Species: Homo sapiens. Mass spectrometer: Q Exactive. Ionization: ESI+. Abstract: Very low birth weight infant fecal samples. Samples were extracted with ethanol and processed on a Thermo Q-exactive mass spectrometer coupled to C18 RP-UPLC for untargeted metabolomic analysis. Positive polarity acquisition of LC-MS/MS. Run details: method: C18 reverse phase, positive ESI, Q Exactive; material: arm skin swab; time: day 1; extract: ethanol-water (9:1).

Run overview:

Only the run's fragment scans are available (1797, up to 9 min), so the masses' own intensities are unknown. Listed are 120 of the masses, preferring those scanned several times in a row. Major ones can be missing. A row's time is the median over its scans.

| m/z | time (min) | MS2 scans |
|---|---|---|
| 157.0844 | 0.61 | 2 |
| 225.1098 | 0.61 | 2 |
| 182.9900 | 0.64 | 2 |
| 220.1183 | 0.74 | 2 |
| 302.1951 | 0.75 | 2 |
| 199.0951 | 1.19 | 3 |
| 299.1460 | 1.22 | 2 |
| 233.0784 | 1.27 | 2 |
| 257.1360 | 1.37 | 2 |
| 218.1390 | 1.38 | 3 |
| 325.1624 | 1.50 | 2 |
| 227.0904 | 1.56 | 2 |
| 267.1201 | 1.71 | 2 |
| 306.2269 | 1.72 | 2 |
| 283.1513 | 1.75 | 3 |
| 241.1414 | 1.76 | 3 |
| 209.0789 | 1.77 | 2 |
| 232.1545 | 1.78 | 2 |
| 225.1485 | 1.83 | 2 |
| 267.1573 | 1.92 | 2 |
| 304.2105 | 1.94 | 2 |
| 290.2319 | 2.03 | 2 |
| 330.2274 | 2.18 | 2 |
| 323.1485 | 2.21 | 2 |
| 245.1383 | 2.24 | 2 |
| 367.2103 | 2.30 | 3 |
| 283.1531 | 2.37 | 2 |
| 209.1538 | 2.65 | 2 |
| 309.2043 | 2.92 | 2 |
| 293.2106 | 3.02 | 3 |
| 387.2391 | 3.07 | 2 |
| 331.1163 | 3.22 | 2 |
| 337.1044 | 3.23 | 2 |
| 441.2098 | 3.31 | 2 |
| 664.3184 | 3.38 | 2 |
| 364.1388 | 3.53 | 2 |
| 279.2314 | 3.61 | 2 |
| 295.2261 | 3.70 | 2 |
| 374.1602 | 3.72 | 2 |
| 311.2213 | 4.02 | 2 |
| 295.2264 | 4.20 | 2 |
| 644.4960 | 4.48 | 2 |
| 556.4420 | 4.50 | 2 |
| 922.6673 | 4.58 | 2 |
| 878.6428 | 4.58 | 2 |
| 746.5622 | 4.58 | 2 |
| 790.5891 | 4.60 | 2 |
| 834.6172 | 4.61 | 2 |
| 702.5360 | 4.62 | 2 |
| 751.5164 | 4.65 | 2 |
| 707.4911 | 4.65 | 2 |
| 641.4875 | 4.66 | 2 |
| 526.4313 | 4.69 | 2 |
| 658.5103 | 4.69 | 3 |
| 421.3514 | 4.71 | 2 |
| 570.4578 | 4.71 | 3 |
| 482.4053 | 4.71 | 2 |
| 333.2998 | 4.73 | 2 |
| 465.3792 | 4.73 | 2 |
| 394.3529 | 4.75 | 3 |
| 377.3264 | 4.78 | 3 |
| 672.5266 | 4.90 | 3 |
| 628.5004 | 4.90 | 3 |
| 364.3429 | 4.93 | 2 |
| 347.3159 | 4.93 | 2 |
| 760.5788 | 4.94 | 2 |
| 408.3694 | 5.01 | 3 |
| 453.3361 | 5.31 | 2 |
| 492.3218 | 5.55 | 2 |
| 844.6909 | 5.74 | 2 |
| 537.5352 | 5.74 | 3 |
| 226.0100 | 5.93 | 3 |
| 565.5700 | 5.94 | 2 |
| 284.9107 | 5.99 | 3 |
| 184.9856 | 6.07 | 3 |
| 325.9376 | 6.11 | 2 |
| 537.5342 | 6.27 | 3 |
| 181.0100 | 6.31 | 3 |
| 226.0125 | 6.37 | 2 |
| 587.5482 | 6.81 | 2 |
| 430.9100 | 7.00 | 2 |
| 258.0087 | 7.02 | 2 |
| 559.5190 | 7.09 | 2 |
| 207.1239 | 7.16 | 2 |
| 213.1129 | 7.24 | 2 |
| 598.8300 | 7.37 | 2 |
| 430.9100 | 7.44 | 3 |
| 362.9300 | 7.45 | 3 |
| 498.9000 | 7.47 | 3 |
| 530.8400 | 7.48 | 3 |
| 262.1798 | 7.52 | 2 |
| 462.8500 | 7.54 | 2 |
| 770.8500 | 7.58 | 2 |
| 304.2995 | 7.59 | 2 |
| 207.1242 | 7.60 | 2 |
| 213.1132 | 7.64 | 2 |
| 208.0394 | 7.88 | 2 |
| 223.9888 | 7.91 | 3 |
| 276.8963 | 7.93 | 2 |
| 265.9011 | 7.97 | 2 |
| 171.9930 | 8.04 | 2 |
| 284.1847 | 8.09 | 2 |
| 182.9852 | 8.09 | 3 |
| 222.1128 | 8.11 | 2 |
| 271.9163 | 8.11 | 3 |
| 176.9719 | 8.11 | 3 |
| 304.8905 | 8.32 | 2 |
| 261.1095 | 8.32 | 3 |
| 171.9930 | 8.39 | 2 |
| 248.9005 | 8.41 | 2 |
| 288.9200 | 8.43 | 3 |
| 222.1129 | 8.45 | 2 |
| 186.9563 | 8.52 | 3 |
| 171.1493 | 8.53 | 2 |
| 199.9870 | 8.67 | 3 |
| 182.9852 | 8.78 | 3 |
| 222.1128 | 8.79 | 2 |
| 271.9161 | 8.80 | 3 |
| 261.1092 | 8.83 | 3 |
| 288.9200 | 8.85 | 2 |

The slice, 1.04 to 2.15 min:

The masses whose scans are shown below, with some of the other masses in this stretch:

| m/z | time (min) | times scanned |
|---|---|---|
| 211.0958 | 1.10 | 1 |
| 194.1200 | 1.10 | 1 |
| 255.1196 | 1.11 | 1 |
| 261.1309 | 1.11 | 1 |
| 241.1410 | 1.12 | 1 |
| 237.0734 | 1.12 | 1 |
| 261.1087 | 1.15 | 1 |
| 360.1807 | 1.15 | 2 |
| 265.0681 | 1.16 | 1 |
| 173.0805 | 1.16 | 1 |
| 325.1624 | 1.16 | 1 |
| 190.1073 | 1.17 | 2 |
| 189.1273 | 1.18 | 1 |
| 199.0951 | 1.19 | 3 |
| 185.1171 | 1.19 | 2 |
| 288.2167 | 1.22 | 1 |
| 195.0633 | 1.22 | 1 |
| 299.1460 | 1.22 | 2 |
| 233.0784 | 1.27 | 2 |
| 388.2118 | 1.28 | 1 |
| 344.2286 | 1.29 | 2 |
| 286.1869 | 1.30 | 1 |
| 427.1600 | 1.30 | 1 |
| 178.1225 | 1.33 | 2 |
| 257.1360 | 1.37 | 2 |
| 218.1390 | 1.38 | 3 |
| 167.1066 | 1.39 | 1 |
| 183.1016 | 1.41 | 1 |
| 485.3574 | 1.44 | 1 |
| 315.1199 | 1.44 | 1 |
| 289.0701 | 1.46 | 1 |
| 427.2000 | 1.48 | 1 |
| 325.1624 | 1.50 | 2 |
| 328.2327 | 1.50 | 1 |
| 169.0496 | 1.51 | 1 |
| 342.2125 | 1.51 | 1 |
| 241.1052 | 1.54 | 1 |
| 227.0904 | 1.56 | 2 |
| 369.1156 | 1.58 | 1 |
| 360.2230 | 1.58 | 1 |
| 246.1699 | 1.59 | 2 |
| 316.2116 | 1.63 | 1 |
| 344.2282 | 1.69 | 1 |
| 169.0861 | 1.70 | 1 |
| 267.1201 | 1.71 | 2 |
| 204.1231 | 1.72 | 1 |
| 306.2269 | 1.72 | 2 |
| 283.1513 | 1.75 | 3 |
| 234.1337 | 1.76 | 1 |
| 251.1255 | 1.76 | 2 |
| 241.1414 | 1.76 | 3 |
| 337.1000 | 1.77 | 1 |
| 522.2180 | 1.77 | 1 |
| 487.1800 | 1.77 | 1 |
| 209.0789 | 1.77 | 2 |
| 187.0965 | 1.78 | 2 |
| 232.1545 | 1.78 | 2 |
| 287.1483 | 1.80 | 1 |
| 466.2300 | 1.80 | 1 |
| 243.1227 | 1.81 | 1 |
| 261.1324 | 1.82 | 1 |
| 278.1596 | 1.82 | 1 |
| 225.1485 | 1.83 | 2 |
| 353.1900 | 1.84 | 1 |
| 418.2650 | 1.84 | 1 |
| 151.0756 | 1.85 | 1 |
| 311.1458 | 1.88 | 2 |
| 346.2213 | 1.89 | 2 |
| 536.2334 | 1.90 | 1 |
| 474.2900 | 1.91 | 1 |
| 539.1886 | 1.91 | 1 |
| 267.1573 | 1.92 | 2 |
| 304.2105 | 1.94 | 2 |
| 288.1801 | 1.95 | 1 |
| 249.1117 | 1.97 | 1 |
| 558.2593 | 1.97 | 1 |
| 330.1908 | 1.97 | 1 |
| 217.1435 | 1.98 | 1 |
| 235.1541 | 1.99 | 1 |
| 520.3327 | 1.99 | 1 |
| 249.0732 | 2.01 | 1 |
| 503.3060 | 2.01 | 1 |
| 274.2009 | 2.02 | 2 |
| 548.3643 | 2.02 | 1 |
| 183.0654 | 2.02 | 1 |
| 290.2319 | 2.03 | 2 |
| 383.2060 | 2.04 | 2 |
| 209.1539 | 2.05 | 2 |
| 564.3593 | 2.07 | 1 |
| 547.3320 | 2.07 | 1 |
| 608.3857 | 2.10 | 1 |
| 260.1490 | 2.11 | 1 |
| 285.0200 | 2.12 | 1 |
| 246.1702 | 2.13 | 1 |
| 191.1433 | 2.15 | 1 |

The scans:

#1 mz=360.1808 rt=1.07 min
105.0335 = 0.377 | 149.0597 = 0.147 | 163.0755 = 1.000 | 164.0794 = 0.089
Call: [M+NH4]+ of C20H22O5; best candidate, uncertain: Di(propylene glycol) dibenzoate, CC(COCC(C)OC(=O)c1ccccc1)OC(=O)c1ccccc1.
Annotated peaks: 105.0335 = C7H5O+; 149.0597 = C9H9O2+; 163.0755 = C10H11O2+
Chance of each structure for C20H22O5 [M+NH4]+: 0.62 Di(propylene glycol) dibenzoate, CC(COCC(C)OC(=O)c1ccccc1)OC(=O)c1ccccc1; 0.14 2-(2-benzoyloxypropoxy)propyl benzoate, CC(COC(=O)c1ccccc1)OCC(C)OC(=O)c1ccccc1; 0.06 2-(1-benzoyloxypropan-2-yloxy)propyl benzoate, CC(COC(=O)c1ccccc1)OC(C)COC(=O)c1ccccc1; 0.04 3-(3-benzoyloxypropoxy)propyl benzoate, O=C(OCCCOCCCOC(=O)c1ccccc1)c1ccccc1; 0.14 something else

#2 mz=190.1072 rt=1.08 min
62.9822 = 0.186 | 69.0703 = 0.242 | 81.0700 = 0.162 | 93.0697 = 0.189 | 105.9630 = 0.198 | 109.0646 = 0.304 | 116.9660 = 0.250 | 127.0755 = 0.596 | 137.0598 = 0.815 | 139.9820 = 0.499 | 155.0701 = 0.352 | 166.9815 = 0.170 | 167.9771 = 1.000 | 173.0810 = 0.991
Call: Likely formula C8H12O4 ([M+NH4]+, ion C8H16NO4+).
Annotated peaks: 69.0703 = C5H9+; 81.0700 = C6H9+; 93.0697 = C7H9+; 109.0646 = C7H9O+; 127.0755 = C7H11O2+ (CH5NO2 lost); 137.0598 = C8H9O2+ (2 H2O + NH3 lost); 155.0701 = C8H11O3+ (H2O + NH3 lost); 173.0810 = C8H13O4+ (NH3 lost)

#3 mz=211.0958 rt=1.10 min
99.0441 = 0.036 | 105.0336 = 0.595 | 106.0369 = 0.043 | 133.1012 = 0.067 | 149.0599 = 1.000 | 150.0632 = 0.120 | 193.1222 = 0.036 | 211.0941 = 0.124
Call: [M+H]+ of C11H14O4; a weak lead is 2-(2-Hydroxyethoxy)ethyl benzoate, O=C(OCCOCCO)c1ccccc1 or something close to it.
Annotated peaks: 105.0336 = C7H5O+; 133.1012 = C10H13+ (CH2O4 lost); 149.0599 = C9H9O2+ (C2H6O2 lost)
Chance of each structure for C11H14O4 [M+H]+: 0.44 2-(2-Hydroxyethoxy)ethyl benzoate, O=C(OCCOCCO)c1ccccc1; 0.56 something else

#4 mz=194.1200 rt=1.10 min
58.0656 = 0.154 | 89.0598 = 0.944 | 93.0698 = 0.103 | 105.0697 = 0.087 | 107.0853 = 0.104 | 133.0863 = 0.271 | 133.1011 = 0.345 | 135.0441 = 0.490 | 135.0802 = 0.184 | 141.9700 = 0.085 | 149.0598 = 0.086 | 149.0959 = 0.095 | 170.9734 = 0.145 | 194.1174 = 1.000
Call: Likely formula C11H15NO2 ([M+H]+, ion C11H16NO2+).
Annotated peaks: 58.0656 = C3H8N+; 93.0698 = C7H9+; 105.0697 = C8H9+ (C3H7NO2 lost); 107.0853 = C8H11+ (C3H5NO2 lost); 133.1011 = C10H13+ (CH3NO2 lost); 135.0441 = C8H7O2+ (C3H9N lost); 135.0802 = C9H11O+ (C2H5NO lost); 149.0598 = C9H9O2+ (C2H7N lost); 149.0959 = C10H13O+ (CH3NO lost); 194.1174 = C11H16NO2+ (precursor)

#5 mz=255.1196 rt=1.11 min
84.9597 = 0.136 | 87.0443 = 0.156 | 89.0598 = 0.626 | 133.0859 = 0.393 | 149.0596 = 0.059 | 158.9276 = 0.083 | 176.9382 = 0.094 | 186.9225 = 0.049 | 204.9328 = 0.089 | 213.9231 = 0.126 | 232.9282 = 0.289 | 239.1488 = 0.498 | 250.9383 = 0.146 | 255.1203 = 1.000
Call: Ion formula probably C11H20NaO5+. This scan alone may not settle the call.

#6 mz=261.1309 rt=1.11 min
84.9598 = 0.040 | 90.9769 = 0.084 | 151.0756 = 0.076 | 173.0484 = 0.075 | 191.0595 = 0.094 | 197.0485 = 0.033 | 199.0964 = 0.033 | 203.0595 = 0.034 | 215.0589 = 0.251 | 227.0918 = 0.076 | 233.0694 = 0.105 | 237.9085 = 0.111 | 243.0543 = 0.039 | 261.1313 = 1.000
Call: The ion is C10H22NaO6+. This ion alone may not settle the call.

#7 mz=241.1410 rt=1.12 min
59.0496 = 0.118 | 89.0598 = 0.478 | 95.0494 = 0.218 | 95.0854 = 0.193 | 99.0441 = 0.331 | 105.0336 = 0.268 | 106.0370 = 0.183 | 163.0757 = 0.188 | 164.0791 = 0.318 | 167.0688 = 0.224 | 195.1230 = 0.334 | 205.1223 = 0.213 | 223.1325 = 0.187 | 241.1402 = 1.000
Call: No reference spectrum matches. No confident formula. By mass alone: 89.0598 C4H9O2+, 59.0496 C3H7O+. Often a marker: 89.0598 (polyethylene glycol unit); isomers are possible.

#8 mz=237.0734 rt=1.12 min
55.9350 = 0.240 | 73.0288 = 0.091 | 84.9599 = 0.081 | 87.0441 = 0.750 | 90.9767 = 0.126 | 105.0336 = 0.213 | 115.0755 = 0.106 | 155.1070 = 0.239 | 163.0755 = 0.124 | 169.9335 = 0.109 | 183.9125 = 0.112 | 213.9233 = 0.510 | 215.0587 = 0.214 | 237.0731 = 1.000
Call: Ion formula probably C10H14NaO5+. This scan alone may not settle the call.

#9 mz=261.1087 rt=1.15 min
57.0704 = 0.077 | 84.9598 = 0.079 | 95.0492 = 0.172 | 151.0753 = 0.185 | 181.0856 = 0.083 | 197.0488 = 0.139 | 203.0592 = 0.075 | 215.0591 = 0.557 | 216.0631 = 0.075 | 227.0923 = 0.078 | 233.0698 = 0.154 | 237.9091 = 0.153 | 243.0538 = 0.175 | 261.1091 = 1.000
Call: Ion formula probably C13H18NaO4+. This scan alone may not settle the call.

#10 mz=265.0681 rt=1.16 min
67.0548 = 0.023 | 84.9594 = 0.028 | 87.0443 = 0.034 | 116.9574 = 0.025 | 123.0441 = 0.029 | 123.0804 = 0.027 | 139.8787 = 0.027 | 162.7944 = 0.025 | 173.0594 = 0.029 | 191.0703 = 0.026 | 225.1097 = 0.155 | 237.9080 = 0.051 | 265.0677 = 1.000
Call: Ion formula probably C11H14NaO6+. This scan alone may not settle the call.

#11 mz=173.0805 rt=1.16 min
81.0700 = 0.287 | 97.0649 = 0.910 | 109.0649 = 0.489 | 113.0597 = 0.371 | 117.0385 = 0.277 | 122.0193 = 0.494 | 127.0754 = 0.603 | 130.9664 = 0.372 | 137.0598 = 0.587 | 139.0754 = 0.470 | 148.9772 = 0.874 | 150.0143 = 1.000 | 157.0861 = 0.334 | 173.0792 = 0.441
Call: Appears at about the same time as scan 2, and together they fit one molecule, C8H12O4, as [M+NH4]+ there and [M+H]+ here. The ion is then C8H13O4+.

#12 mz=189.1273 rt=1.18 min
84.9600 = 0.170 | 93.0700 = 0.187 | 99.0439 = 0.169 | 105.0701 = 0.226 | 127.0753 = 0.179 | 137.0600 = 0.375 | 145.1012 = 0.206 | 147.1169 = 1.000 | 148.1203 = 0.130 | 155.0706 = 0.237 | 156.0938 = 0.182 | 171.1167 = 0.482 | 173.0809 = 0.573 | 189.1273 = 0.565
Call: Ion formula probably C13H17O+.
Annotated peaks: 93.0700 = C7H9+ (C6H8O lost); 105.0701 = C8H9+ (C5H8O lost); 145.1012 = C11H13+ (C2H4O lost); 147.1169 = C11H15+ (C2H2O lost); 156.0938 = C12H12+•; 171.1167 = C13H15+ (H2O lost); 189.1273 = C13H17O+ (precursor)

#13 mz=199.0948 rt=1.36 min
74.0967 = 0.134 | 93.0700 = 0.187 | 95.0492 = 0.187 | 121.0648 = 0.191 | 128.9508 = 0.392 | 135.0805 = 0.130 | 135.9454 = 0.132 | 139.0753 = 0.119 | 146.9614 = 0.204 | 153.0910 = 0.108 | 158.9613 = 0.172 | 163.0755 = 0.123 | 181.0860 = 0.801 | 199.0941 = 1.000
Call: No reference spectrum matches. No confident formula. By mass alone: 93.0700 C7H9+.

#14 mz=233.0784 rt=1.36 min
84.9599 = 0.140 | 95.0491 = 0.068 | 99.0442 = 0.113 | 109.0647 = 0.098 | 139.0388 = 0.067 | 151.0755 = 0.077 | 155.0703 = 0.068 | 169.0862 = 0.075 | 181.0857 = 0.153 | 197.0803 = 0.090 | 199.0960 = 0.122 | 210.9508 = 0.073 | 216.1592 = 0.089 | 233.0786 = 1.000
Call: Ion formula probably C11H14NaO4+. This scan alone may not settle the call.
Annotated peaks: 95.0491 = C6H7O+; 99.0442 = C5H7O2+; 109.0647 = C7H9O+; 139.0388 = C7H7O3+ (C4H7NaO lost); 151.0755 = C9H11O2+ (C2H3NaO2 lost); 155.0703 = C8H11O3+ (C3H3NaO lost); 169.0862 = C9H13O3+ (C2HNaO lost); 181.0857 = C10H13O3+ (CHNaO lost); 197.0803 = C10H13O4+ (CHNa lost); 233.0786 = C11H14NaO4+ (precursor)

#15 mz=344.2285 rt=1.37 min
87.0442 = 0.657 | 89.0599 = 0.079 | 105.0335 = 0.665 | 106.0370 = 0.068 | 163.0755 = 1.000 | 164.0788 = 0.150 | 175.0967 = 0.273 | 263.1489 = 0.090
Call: Likely heptaethylene glycol, OCCOCCOCCOCCOCCOCCOCCO (C14H30O8, [M+NH4]+). Class: Organooxygen compounds.
Annotated peaks: 87.0442 = C4H7O2+; 89.0599 = C4H9O2+ from *CCOCCO; 105.0335 = C7H5O+; 163.0755 = C10H11O2+; 175.0967 = C8H15O4+; 263.1489 = C12H23O6+
Chance of each structure for C14H30O8 [M+NH4]+: 0.73 heptaethylene glycol, OCCOCCOCCOCCOCCOCCOCCO; 0.27 something else

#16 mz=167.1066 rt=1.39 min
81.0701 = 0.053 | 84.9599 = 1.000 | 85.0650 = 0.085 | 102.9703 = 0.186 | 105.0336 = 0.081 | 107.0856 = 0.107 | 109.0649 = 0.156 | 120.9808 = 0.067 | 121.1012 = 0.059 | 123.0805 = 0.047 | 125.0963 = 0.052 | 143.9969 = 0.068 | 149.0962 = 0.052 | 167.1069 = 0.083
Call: Likely formula C10H14O2 ([M+H]+, ion C10H15O2+). Some main peaks are unassigned, so the spectrum may be mixed.

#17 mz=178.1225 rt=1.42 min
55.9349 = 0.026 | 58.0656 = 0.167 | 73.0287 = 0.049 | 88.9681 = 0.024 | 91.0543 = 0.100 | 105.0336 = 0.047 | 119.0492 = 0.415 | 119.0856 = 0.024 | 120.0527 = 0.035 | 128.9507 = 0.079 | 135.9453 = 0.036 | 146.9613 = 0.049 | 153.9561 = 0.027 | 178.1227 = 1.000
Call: Likely formula C11H16NO ([M]+, ion C11H16NO+).
Annotated peaks: 58.0656 = C3H8N+; 91.0543 = C7H7+ (C4H9NO lost); 105.0336 = C7H5O+ (C4H11N lost); 119.0492 = C8H7O+ (C3H9N lost); 119.0856 = C9H11+ (C2H5NO lost); 178.1227 = C11H16NO+ (precursor)
Chance of each structure for C11H16NO [M]+: 0.52 trimethyl(phenacyl)azanium, C[N+](C)(C)CC(=O)c1ccccc1; 0.48 something else

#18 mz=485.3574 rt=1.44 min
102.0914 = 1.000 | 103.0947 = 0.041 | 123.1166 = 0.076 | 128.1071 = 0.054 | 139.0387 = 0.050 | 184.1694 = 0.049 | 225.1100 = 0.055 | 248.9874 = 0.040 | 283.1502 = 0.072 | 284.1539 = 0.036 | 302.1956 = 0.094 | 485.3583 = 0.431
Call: Likely CC1(C)CC(OC(=O)CCC(=O)OC2CC(C)(C)N(CCO)C(C)(C)C2)CC(C)(C)N1CCO (C26H48N2O6, [M+H]+).
Annotated peaks: 102.0914 = C5H12NO+; 123.1166 = C9H15+; 128.1071 = C7H14NO+; 139.0387 = C7H7O3+; 184.1694 = C11H22NO+ from *C1CC(C)(C)N(CCO)C(C)(C)C1; 302.1956 = C15H28NO5+ from *OC(=O)CCC(=O)OC1CC(C)(C)N(CCO)C(C)(C)C1; 485.3583 = C26H49N2O6+ (precursor)
Chance of each structure for C26H48N2O6 [M+H]+: 0.71 CC1(C)CC(OC(=O)CCC(=O)OC2CC(C)(C)N(CCO)C(C)(C)C2)CC(C)(C)N1CCO; 0.04 CCON1C(C)(C)CC(OC(=O)CCC(=O)OC2CC(C)(C)N(OCC)C(C)(C)C2)CC1(C)C; 0.25 something else

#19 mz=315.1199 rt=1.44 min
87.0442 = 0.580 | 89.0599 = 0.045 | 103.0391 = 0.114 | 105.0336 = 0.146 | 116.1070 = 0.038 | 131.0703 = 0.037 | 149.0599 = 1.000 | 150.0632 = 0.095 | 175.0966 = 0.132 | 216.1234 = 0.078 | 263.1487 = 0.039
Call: Ion formula probably C16H20NaO5+. This ion alone may not settle the call.
Annotated peaks: 87.0442 = C4H7O2+; 89.0599 = C4H9O2+; 103.0391 = C4H7O3+; 105.0336 = C7H5O+; 149.0599 = C9H9O2+; 175.0966 = C8H15O4+

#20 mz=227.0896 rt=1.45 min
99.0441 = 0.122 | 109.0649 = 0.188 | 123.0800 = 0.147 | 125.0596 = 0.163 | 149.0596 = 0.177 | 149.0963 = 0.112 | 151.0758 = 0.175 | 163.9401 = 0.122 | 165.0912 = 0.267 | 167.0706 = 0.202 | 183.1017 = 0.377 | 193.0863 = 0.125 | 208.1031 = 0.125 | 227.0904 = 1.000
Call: Likely formula C9H16O5 ([M+Na]+, ion C9H16NaO5+). This ion alone may not settle the call.
Annotated peaks: 99.0441 = C5H7O2+; 109.0649 = C7H9O+; 123.0800 = C8H11O+; 125.0596 = C7H9O2+; 149.0596 = C9H9O2+; 151.0758 = C9H11O2+; 167.0706 = C9H11O3+; 227.0904 = C9H16NaO5+ (precursor)

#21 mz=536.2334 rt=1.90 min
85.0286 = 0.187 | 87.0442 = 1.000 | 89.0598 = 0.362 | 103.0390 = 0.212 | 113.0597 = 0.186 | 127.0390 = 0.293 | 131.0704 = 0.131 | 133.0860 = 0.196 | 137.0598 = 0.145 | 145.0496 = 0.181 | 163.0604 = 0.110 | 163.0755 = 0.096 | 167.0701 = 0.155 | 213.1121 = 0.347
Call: Likely formula C23H34O13 ([M+NH4]+, ion C23H38NO13+).
Annotated peaks: 85.0286 = C4H5O2+; 87.0442 = C4H7O2+; 89.0598 = C4H9O2+; 103.0390 = C4H7O3+; 113.0597 = C6H9O2+; 127.0390 = C6H7O3+; 131.0704 = C6H11O3+; 133.0860 = C6H13O3+; 137.0598 = C8H9O2+; 145.0496 = C6H9O4+; 163.0604 = C6H11O5+; 163.0755 = C10H11O2+; 167.0701 = C9H11O3+; 213.1121 = C11H17O4+

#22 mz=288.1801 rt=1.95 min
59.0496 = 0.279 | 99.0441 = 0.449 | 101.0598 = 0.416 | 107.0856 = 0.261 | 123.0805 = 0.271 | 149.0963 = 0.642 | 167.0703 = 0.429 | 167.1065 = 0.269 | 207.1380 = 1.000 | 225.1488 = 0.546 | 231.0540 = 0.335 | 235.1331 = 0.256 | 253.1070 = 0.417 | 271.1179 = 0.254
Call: Likely formula C14H22O5 ([M+NH4]+, ion C14H26NO5+).
Annotated peaks: 59.0496 = C3H7O+; 99.0441 = C5H7O2+; 101.0598 = C5H9O2+; 107.0856 = C8H11+; 123.0805 = C8H11O+; 149.0963 = C10H13O+; 167.1065 = C10H15O2+; 207.1380 = C13H19O2+; 225.1488 = C13H21O3+ (CH5NO2 lost); 235.1331 = C14H19O3+ (2 H2O + NH3 lost)

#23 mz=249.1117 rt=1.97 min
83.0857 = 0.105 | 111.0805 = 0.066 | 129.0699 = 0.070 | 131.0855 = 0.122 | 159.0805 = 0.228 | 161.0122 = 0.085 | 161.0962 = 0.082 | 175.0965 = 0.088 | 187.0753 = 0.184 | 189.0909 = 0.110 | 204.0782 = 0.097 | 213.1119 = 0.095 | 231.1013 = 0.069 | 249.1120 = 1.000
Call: The ion is C14H17O4+.
Annotated peaks: 83.0857 = C6H11+; 111.0805 = C7H11O+; 129.0699 = C10H9+; 131.0855 = C10H11+; 159.0805 = C11H11O+ (C3H6O3 lost); 161.0962 = C11H13O+ (C3H4O3 lost); 187.0753 = C12H11O2+ (C2H6O2 lost); 189.0909 = C12H13O2+ (C2H4O2 lost); 204.0782 = C12H12O3+•; 231.1013 = C14H15O3+ (H2O lost); 249.1120 = C14H17O4+ (precursor)

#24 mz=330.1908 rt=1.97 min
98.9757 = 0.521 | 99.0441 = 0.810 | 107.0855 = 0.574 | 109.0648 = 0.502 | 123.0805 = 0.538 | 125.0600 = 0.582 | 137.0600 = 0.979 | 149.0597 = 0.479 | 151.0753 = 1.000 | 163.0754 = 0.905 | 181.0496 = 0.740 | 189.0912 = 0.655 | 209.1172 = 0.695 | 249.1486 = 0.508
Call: The ion is C16H28NO6+.
Annotated peaks: 99.0441 = C5H7O2+; 107.0855 = C8H11+; 109.0648 = C7H9O+; 123.0805 = C8H11O+; 125.0600 = C7H9O2+; 137.0600 = C8H9O2+; 149.0597 = C9H9O2+; 151.0753 = C9H11O2+; 163.0754 = C10H11O2+; 181.0496 = C9H9O4+; 209.1172 = C12H17O3+; 249.1486 = C15H21O3+

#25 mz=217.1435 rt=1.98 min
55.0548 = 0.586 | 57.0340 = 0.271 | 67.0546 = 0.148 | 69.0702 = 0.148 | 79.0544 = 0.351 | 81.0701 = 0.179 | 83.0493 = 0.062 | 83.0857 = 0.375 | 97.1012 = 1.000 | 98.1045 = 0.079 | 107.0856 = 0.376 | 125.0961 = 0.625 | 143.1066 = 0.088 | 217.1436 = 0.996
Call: The ion is C11H21O4+.
Annotated peaks: 55.0548 = C4H7+; 57.0340 = C3H5O+; 67.0546 = C5H7+; 69.0702 = C5H9+; 79.0544 = C6H7+; 81.0701 = C6H9+; 83.0493 = C5H7O+; 83.0857 = C6H11+; 97.1012 = C7H13+; 107.0856 = C8H11+; 125.0961 = C8H13O+ (C3H8O3 lost); 143.1066 = C8H15O2+ (C3H6O2 lost); 217.1436 = C11H21O4+ (precursor)

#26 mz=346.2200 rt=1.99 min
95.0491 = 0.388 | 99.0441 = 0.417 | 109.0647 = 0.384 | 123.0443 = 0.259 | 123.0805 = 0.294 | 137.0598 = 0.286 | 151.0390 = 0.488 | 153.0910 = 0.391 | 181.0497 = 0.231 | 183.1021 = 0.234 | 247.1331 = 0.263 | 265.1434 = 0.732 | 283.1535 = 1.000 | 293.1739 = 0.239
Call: Likely formula C17H28O6 ([M+NH4]+, ion C17H32NO6+).
Annotated peaks: 95.0491 = C6H7O+; 99.0441 = C5H7O2+; 109.0647 = C7H9O+; 123.0443 = C7H7O2+; 123.0805 = C8H11O+; 137.0598 = C8H9O2+; 151.0390 = C8H7O3+; 153.0910 = C9H13O2+; 181.0497 = C9H9O4+; 183.1021 = C10H15O3+; 247.1331 = C15H19O3+; 265.1434 = C15H21O4+; 283.1535 = C15H23O5+; 293.1739 = C17H25O4+ (2 H2O + NH3 lost)

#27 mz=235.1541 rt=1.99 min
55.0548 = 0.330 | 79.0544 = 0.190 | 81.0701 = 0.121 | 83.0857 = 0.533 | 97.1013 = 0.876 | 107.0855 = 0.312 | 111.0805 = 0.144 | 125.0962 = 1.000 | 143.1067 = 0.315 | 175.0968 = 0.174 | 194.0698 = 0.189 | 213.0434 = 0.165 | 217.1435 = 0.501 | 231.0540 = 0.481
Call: A weak lead: MG 8:0;O, C11H22O5, [M+H]+.
Annotated peaks: 55.0548 = C4H7+; 79.0544 = C6H7+; 81.0701 = C6H9+; 83.0857 = C6H11+; 97.1013 = C7H13+; 107.0855 = C8H11+; 111.0805 = C7H11O+; 125.0962 = C8H13O+; 143.1067 = C8H15O2+ (C3H8O3 lost); 175.0968 = C8H15O4+ (C3H8O lost); 217.1435 = C11H21O4+ (H2O lost)

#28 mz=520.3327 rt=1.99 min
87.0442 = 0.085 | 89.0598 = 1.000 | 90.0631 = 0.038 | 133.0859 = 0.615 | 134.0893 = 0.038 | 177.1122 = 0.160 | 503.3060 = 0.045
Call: Putatively undecaethylene glycol (C22H46O12, [M+NH4]+): OCCOCCOCCOCCOCCOCCOCCOCCOCCOCCOCCO.
Annotated peaks: 87.0442 = C4H7O2+; 89.0598 = C4H9O2+ from *CCOCCO; 133.0859 = C6H13O3+ from *CCOCCOCCO; 177.1122 = C8H17O4+ from *CCOCCOCCOCCO; 503.3060 = C22H47O12+ (NH3 lost)

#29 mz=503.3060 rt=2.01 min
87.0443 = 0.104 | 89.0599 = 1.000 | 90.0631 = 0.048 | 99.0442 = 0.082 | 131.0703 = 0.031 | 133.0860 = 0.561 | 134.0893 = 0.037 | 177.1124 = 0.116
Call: Appears at about the same time as scan 28, and the two masses fit one molecule, C22H46O12, as [M+NH4]+ there and [M+H]+ here. undecaethylene glycol, C22H46O12, [M+H]+, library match (level 2). SMILES OCCOCCOCCOCCOCCOCCOCCOCCOCCOCCOCCO.
Annotated peaks: 87.0443 = C4H7O2+; 89.0599 = C4H9O2+ from *CCOCCO; 131.0703 = C6H11O3+; 133.0860 = C6H13O3+ from *CCOCCOCCO; 177.1124 = C8H17O4+ from *CCOCCOCCOCCO

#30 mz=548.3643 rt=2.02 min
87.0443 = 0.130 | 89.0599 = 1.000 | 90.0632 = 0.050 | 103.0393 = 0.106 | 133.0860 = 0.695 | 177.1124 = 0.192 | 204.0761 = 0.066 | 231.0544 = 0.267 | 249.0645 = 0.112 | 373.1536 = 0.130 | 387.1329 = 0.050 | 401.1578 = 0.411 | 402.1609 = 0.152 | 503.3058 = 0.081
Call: Likely formula C24H50O12 ([M+NH4]+, ion C24H54NO12+).
Annotated peaks: 87.0443 = C4H7O2+; 89.0599 = C4H9O2+; 103.0393 = C4H7O3+; 133.0860 = C6H13O3+; 177.1124 = C8H17O4+; 503.3058 = C22H47O12+ (C2H7N lost)

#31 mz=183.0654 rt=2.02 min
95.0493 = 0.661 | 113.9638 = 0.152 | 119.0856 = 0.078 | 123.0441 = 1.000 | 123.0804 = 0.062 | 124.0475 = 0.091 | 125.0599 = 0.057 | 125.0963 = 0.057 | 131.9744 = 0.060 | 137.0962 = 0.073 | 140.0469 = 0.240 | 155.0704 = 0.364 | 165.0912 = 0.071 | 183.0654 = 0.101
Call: Likely formula C9H10O4 ([M+H]+, ion C9H11O4+).
Annotated peaks: 95.0493 = C6H7O+ (C3H4O3 lost); 123.0441 = C7H7O2+ (C2H4O2 lost); 125.0599 = C7H9O2+ (C2H2O2 lost); 140.0469 = C7H8O3+•; 155.0704 = C8H11O3+ (CO lost); 183.0654 = C9H11O4+ (precursor)
Chance of each structure for C9H10O4 [M+H]+: 0.28 Syringaldehyde, COc1cc(C=O)cc(OC)c1O; 0.03 5-hydroxy-2,4-dimethoxybenzaldehyde, COc1cc(OC)c(C=O)cc1O; 0.03 4-hydroxy-2,5-dimethoxybenzaldehyde, COc1cc(C=O)c(OC)cc1O; 0.66 something else

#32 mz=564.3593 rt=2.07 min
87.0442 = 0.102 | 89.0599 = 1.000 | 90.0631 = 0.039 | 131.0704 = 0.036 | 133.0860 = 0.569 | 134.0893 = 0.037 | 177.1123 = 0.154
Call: [M+NH4]+, C24H50O13, OCCOCCOCCOCCOCCOCCOCCOCCOCCOCCOCCOCCO, dodecaethylene glycol [level 2].
Annotated peaks: 87.0442 = C4H7O2+; 89.0599 = C4H9O2+ from *CCOCCO; 131.0704 = C6H11O3+; 133.0860 = C6H13O3+ from *CCOCCOCCO; 177.1123 = C8H17O4+ from *CCOCCOCCOCCO

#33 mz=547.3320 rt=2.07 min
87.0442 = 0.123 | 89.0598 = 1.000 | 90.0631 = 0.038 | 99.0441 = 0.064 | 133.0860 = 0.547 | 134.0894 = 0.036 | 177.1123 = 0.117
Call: Elutes with scan 32, and the two masses fit one molecule, C24H50O13, as [M+NH4]+ there and [M+H]+ here. Likely dodecaethylene glycol, OCCOCCOCCOCCOCCOCCOCCOCCOCCOCCOCCOCCO (C24H50O13, [M+H]+).
Annotated peaks: 87.0442 = C4H7O2+; 89.0598 = C4H9O2+ from *CCOCCO; 99.0441 = C5H7O2+; 133.0860 = C6H13O3+ from *CCOCCOCCO; 177.1123 = C8H17O4+ from *CCOCCOCCOCCO
Chance of each structure for C24H50O13 [M+H]+: 0.83 dodecaethylene glycol, OCCOCCOCCOCCOCCOCCOCCOCCOCCOCCOCCOCCO; 0.17 something else

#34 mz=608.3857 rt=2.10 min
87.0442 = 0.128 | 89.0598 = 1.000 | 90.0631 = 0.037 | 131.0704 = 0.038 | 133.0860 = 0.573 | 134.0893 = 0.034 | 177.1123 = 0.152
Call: Level 2: HO-PEG13-OH | C26H54O14 | [M+NH4]+ | C(COCCOCCOCCOCCOCCOCCOCCO)OCCOCCOCCOCCOCCO.
Annotated peaks: 87.0442 = C4H7O2+; 89.0598 = C4H9O2+ from *CCOCCO; 133.0860 = C6H13O3+ from *CCOCCOCCO; 177.1123 = C8H17O4+ from *CCOCCOCCOCCO

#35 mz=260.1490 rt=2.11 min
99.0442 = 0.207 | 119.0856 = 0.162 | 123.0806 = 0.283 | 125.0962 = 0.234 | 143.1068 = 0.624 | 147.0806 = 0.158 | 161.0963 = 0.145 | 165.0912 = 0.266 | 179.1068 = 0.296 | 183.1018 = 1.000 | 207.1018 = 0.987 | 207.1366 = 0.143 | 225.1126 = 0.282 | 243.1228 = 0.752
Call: Likely formula C12H18O5 ([M+NH4]+, ion C12H22NO5+).
Annotated peaks: 99.0442 = C5H7O2+; 119.0856 = C9H11+; 123.0806 = C8H11O+; 125.0962 = C8H13O+; 143.1068 = C8H15O2+; 147.0806 = C10H11O+; 161.0963 = C11H13O+; 165.0912 = C10H13O2+; 179.1068 = C11H15O2+; 183.1018 = C10H15O3+ (C2H7NO2 lost); 207.1018 = C12H15O3+ (2 H2O + NH3 lost); 225.1126 = C12H17O4+ (H2O + NH3 lost); 243.1228 = C12H19O5+ (NH3 lost)

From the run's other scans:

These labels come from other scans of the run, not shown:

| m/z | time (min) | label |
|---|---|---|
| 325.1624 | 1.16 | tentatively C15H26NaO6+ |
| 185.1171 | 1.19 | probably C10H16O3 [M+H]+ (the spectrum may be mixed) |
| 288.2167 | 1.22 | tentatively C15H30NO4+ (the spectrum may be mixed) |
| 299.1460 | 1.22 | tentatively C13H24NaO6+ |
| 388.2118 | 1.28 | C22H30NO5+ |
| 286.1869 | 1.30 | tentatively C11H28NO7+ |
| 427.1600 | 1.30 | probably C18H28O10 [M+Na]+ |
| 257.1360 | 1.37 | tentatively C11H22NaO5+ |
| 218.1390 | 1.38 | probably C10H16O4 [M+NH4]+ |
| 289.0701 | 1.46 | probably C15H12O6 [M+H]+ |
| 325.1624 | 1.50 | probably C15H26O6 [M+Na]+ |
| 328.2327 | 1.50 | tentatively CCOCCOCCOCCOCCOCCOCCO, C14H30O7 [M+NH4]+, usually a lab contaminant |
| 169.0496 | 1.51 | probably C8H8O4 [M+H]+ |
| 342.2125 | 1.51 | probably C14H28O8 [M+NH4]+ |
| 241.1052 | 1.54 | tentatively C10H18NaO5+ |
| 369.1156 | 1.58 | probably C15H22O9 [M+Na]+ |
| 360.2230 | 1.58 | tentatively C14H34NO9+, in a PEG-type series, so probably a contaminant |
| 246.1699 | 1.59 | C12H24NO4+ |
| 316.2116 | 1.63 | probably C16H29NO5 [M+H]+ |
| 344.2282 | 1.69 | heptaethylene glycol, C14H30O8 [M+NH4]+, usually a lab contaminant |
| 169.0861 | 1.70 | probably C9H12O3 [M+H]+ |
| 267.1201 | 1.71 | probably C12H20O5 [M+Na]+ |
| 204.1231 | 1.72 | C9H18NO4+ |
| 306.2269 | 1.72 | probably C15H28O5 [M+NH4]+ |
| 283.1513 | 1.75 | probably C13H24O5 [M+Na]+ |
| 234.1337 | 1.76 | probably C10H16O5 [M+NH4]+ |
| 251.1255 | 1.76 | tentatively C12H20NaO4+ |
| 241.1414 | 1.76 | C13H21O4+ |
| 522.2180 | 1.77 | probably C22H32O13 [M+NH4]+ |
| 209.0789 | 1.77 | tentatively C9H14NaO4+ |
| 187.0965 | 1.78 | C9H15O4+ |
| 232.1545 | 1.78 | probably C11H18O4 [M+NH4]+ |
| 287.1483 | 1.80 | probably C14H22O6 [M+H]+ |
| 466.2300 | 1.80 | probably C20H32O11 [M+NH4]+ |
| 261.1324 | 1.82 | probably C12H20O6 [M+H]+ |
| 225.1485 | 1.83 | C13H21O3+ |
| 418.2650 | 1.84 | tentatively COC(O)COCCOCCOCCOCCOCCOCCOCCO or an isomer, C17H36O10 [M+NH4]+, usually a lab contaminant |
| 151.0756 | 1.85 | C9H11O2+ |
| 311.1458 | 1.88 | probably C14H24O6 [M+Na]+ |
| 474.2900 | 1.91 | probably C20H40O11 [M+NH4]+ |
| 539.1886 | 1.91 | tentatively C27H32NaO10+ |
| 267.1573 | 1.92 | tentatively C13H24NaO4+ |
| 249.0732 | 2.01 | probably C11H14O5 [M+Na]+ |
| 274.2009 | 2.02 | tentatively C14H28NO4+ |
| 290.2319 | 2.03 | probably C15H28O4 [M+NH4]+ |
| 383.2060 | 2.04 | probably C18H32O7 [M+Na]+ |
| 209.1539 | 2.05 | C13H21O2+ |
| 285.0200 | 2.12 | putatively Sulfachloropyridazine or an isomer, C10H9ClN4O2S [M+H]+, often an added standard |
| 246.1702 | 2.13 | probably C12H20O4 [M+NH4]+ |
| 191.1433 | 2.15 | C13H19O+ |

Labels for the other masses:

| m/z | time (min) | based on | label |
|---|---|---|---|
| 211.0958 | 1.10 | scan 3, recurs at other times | tentatively 2-(2-Hydroxyethoxy)ethyl benzoate or an isomer, C11H14O4 [M+H]+, usually a lab contaminant (perhaps background, or a peak's tail) |
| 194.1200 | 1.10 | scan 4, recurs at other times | probably C11H15NO2 [M+H]+ (perhaps background, or a peak's tail) |
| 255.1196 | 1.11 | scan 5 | tentatively C11H20NaO5+ |
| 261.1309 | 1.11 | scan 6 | probably C10H22NaO6+ |
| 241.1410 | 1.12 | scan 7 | unknown |
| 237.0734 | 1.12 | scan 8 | tentatively C10H14NaO5+ |
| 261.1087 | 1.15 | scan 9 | tentatively C13H18NaO4+ |
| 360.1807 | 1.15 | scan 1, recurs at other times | tentatively Di(propylene glycol) dibenzoate, C20H22O5 [M+NH4]+, usually a lab contaminant (perhaps background, or a peak's tail) |
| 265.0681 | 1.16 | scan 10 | tentatively C11H14NaO6+ |
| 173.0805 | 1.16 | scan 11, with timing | probably [M+H]+ of the molecule that gives 190.1073 (C8H12O4) |
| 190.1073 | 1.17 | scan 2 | probably C8H12O4 [M+NH4]+ |
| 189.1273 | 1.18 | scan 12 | tentatively C13H17O+ |
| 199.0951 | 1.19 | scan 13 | unknown |
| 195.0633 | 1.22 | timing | probably [M+Na]+ of the molecule that gives 190.1073 (C8H12O4) |
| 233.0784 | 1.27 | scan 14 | tentatively C11H14NaO4+ |
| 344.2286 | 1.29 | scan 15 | likely heptaethylene glycol, C14H30O8 [M+NH4]+, usually a lab contaminant |
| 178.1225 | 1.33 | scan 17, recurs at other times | probably C11H16NO [M]+ (perhaps background, or a peak's tail) |
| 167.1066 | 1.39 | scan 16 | probably C10H14O2 [M+H]+ (the spectrum may be mixed) |
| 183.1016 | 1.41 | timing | probably [M+H-H2O]+ of the molecule that gives 218.1390 (C10H16O4) |
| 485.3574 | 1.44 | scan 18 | likely CC1(C)CC(OC(=O)CCC(=O)OC2CC(C)(C)N(CCO)C(C)(C)C2)CC(C)(C)N1CCO, C26H48N2O6 [M+H]+, usually a lab contaminant |
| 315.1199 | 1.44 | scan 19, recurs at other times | tentatively C16H20NaO5+ (perhaps background, or a peak's tail) |
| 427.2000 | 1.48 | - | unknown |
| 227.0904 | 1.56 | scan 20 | probably C9H16O5 [M+Na]+ |
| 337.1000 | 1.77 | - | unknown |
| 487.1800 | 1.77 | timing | probably [M+H-H2O]+ of the molecule that gives 522.2180 (C22H32O13) |
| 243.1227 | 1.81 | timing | probably [M+H-H2O]+ of the molecule that gives 261.1324 (C12H20O6) |
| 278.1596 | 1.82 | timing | probably [M+NH4]+ of the molecule that gives 261.1324 (C12H20O6) |
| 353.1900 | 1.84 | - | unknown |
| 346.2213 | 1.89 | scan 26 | probably C17H28O6 [M+NH4]+ |
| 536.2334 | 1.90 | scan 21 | probably C23H34O13 [M+NH4]+ |
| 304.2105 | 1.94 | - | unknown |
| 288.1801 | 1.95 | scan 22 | probably C14H22O5 [M+NH4]+ |
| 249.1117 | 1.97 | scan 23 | C14H17O4+ |
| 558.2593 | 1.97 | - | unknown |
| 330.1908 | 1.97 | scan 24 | C16H28NO6+ |
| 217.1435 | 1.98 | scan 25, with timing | probably [M+H-H2O]+ of the molecule that gives 235.1541 (tentatively MG 8:0;O) |
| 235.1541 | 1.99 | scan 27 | tentatively MG 8:0;O, C11H22O5 [M+H]+ |
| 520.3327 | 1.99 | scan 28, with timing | probably [M+NH4]+ of the molecule that gives 503.3060 (putatively undecaethylene glycol), usually a lab contaminant |
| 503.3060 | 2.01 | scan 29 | putatively undecaethylene glycol, C22H46O12 [M+H]+, usually a lab contaminant |
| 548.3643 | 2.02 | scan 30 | probably C24H50O12 [M+NH4]+, in a PEG-type series, so probably a contaminant |
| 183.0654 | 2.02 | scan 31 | probably C9H10O4 [M+H]+ |
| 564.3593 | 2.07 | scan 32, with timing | probably [M+NH4]+ of the molecule that gives 547.3320 (likely dodecaethylene glycol), usually a lab contaminant |
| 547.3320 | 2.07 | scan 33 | likely dodecaethylene glycol, C24H50O13 [M+H]+, usually a lab contaminant |
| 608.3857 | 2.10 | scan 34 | putatively HO-PEG13-OH, C26H54O14 [M+NH4]+, usually a lab contaminant |
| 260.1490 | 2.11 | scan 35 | probably C12H18O5 [M+NH4]+ |

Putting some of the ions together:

- At 1.17 min, 3 masses probably come from one molecule, C8H12O4: 190.1073 [M+NH4]+, 173.0805 [M+H]+ and 195.0633 [M+Na]+.
- At 1.38 min, 2 masses probably come from one molecule, C10H16O4: 218.1390 [M+NH4]+ and 183.1016 [M+H-H2O]+.
- At 1.77 min, 2 masses probably come from one molecule, C22H32O13: 522.2180 [M+NH4]+ and 487.1800 [M+H-H2O]+.
- At 1.82 min, 3 masses probably come from one molecule, C12H20O6: 261.1324 [M+H]+, 278.1596 [M+NH4]+ and 243.1227 [M+H-H2O]+.
- At 1.99 min, 2 masses probably come from one molecule, tentatively MG 8:0;O (C11H22O5): 235.1541 [M+H]+ and 217.1435 [M+H-H2O]+.
- At 2.01 min, 2 masses probably come from one molecule, putatively undecaethylene glycol (C22H46O12), usually a lab contaminant: 503.3060 [M+H]+ and 520.3327 [M+NH4]+.
- At 2.07 min, 2 masses probably come from one molecule, likely dodecaethylene glycol (C24H50O13), usually a lab contaminant: 547.3320 [M+H]+ and 564.3593 [M+NH4]+.